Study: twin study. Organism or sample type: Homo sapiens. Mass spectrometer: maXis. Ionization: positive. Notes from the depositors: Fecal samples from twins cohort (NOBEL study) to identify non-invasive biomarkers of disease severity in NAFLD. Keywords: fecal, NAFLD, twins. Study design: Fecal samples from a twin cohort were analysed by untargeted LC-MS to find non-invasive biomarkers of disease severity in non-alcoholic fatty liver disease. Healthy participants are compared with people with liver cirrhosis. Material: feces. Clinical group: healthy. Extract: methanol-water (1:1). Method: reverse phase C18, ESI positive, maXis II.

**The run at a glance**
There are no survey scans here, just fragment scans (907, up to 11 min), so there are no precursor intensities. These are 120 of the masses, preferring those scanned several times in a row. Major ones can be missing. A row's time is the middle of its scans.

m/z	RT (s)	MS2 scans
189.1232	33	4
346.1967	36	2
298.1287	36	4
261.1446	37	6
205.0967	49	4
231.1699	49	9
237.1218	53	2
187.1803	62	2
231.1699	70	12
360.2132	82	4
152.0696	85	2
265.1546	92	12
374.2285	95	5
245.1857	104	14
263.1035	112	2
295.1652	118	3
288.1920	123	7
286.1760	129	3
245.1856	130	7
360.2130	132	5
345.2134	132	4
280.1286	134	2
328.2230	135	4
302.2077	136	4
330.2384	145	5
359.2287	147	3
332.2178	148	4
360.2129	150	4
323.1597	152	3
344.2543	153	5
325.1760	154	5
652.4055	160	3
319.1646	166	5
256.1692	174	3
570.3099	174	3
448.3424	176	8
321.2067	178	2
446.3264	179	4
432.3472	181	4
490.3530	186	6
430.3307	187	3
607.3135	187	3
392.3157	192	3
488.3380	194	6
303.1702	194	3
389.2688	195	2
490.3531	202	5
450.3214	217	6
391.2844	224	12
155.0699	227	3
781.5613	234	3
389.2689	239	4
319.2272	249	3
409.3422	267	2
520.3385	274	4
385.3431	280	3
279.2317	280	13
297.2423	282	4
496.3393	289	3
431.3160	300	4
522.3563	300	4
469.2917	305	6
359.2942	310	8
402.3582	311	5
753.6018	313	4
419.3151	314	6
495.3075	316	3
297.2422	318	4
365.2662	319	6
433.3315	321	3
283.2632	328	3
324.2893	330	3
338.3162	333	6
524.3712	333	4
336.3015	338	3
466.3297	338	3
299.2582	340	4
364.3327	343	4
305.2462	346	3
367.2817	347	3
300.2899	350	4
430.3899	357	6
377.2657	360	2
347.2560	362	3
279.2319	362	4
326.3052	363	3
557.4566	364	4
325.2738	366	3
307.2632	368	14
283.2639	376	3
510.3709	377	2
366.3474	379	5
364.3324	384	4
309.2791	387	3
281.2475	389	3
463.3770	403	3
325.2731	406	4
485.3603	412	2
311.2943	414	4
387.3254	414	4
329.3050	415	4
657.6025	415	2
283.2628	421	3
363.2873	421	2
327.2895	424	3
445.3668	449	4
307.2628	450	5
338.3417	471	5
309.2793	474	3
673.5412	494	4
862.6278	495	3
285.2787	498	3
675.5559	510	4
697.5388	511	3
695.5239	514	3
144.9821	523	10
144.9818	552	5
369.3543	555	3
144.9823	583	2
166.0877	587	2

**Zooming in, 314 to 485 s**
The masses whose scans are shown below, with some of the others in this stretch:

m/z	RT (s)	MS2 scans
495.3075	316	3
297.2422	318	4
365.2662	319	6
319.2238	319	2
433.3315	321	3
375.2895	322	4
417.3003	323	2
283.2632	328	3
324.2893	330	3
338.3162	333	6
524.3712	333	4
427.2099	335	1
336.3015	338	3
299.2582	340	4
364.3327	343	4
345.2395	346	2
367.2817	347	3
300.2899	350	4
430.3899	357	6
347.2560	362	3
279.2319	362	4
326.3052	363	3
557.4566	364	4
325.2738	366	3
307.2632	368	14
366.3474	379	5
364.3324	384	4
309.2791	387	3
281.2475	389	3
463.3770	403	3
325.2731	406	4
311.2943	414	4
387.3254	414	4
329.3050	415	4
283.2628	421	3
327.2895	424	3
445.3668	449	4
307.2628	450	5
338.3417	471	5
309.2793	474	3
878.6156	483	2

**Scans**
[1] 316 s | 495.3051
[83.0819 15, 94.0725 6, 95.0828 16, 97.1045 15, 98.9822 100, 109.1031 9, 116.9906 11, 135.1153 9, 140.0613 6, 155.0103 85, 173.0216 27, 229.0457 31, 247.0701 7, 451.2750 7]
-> Best ion formula, uncertain: C24H48O8P+. This scan alone may not settle the call. Some main peaks are unassigned, so the spectrum may be mixed.

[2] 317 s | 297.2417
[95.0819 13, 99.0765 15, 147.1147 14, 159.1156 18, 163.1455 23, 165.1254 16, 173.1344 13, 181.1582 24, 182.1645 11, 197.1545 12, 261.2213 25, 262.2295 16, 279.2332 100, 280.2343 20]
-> The ion is C18H33O3+.

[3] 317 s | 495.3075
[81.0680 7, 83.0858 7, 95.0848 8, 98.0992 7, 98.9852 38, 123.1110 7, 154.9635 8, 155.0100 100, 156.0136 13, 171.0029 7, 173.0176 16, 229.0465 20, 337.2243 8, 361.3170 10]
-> Best ion formula, uncertain: C24H48O8P+. This scan alone may not settle the call. (p = 0.80).
Peak assignments:
m/z 83.0858 C6H11+
m/z 95.0848 C7H11+
m/z 155.0100 C3H8O5P+
m/z 229.0465 C6H14O7P+

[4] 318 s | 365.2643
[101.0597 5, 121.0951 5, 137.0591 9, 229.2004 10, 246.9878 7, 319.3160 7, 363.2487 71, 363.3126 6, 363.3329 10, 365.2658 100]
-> Best ion formula, uncertain: C20H38NaO4+. This scan alone may not settle the call.

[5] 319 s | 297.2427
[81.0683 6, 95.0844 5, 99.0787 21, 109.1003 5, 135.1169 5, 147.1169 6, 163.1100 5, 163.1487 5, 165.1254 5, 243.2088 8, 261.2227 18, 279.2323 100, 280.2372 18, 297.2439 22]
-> The ion is C18H33O3+. This scan alone may not settle the call.

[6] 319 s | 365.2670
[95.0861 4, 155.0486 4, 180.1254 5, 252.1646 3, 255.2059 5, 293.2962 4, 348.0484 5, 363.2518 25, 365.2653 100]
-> Best ion formula, uncertain: C20H38NaO4+. This scan alone may not settle the call.

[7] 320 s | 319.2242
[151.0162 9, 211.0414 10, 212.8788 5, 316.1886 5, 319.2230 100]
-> The ion is C18H32NaO3+. This ion alone may not settle the call.

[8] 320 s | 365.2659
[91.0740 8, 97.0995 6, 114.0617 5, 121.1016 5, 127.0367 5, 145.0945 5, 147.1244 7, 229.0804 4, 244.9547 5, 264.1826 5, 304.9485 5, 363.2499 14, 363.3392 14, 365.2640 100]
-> Best ion formula, uncertain: C20H38NaO4+. This scan alone may not settle the call.

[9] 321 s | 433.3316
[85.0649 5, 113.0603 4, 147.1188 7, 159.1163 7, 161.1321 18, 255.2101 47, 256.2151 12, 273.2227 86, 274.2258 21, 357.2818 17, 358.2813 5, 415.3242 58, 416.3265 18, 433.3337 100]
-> By mass alone: 161.1321 C12H17+, 159.1163 C12H15+, 85.0649 C5H9O+.

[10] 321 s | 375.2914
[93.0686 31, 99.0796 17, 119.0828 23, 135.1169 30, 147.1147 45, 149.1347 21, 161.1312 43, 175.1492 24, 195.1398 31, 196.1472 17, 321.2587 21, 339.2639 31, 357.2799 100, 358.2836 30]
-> Mass differences fit H2O to 357.2799, 3 H2O to 321.2587. By mass alone: 161.1312 C12H17+, 135.1169 C10H15+, 93.0686 C7H9+.

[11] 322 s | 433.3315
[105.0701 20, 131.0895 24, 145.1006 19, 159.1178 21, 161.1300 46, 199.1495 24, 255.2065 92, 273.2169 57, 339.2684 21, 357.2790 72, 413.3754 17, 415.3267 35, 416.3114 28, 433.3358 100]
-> By mass alone: 145.1006 C11H13+, 105.0701 C8H9+.

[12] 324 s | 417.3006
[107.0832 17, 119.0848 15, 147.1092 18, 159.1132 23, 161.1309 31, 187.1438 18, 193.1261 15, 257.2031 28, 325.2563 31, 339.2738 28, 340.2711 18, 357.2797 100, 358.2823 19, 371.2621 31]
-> Best ion formula, uncertain: C26H41O4+. This scan alone may not settle the call. Some main peaks are unassigned, so the spectrum may be mixed.

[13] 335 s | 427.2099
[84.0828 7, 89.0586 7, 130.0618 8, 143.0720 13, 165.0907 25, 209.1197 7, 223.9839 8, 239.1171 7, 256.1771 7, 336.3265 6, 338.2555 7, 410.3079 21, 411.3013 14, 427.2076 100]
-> By mass alone: 89.0586 C4H9O2+. Commonly read as 89.0586 (polyethylene glycol unit), though other structures fit.

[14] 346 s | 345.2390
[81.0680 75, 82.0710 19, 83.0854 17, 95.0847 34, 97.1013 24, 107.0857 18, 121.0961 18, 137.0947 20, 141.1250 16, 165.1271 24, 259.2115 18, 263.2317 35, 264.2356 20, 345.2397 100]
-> The ion is C20H34NaO3+. This ion alone may not settle the call. (p = 0.96).
Peak assignments:
m/z 83.0854 C6H11+
m/z 95.0847 C7H11+
m/z 97.1013 C7H13+
m/z 107.0857 C8H11+
m/z 137.0947 C9H13O+
m/z 165.1271 C11H17O+ (C9H17NaO2 lost)
m/z 263.2317 C16H32NaO+ (C4H2O2 lost)
m/z 345.2397 precursor

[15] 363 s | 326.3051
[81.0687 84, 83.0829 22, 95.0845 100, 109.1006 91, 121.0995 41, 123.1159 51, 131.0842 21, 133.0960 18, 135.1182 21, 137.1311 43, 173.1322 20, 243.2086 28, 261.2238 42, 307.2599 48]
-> The ion is C20H40NO2+. (p = 0.98).
Peak assignments:
m/z 81.0687 C6H9+
m/z 95.0845 C7H11+
m/z 109.1006 C8H13+
m/z 121.0995 C9H13+
m/z 123.1159 C9H15+
m/z 131.0842 C10H11+
m/z 137.1311 C10H17+ (C10H23NO2 lost)
m/z 173.1322 C13H17+

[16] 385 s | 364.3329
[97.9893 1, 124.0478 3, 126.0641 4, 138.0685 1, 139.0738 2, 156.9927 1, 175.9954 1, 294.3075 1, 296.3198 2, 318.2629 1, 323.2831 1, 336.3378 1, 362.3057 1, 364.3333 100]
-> Mass differences fit CO to 336.3378.

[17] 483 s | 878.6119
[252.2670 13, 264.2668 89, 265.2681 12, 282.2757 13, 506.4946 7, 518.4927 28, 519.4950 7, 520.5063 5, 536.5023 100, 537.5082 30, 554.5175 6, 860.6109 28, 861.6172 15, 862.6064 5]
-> Tentatively the lipid Hex2Cer 34:1;O3 (C46H87NO14, [M+H]+). (p = 0.88).
Peak assignments:
m/z 252.2670 C17H34N+
m/z 264.2668 C18H34N+
m/z 518.4927 C34H64NO2+
m/z 520.5063 C34H66NO2+
m/z 536.5023 C34H66NO3+
m/z 861.6172 C46H87NO13+•

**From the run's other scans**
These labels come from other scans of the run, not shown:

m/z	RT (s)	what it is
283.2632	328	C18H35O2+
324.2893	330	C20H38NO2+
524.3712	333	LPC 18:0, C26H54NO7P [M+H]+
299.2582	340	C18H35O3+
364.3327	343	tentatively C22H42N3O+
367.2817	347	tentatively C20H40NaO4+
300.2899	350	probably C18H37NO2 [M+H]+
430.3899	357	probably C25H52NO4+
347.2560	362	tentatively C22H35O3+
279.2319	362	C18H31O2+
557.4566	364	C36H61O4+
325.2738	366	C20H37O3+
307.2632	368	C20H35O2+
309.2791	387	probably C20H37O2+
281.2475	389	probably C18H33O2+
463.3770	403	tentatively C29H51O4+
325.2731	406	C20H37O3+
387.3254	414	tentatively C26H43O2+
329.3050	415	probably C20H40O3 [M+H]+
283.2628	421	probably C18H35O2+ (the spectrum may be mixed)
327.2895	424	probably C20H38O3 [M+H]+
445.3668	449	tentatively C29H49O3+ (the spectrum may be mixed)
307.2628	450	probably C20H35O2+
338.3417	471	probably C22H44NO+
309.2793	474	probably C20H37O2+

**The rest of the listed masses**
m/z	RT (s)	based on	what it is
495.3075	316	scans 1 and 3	tentatively C24H48O8P+ (the spectrum may be mixed)
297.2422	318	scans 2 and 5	probably C18H33O3+
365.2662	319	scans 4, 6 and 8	tentatively C20H38NaO4+
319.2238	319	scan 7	probably C18H32NaO3+
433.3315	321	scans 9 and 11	unknown
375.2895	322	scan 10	unknown
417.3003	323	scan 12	tentatively C26H41O4+ (the spectrum may be mixed)
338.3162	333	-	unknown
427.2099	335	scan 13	unknown
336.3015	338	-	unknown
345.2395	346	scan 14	probably C20H34NaO3+
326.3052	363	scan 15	C20H40NO2+
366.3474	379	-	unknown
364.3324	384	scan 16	unknown
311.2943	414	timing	probably [M+H-H2O]+ of the molecule that gives 329.3050 (C20H40O3)
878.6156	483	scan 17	tentatively Hex2Cer 34:1;O3, C46H87NO14 [M+H]+

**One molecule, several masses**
- At 415 s, 2 masses probably come from one molecule, C20H40O3: 329.3050 [M+H]+ and 311.2943 [M+H-H2O]+.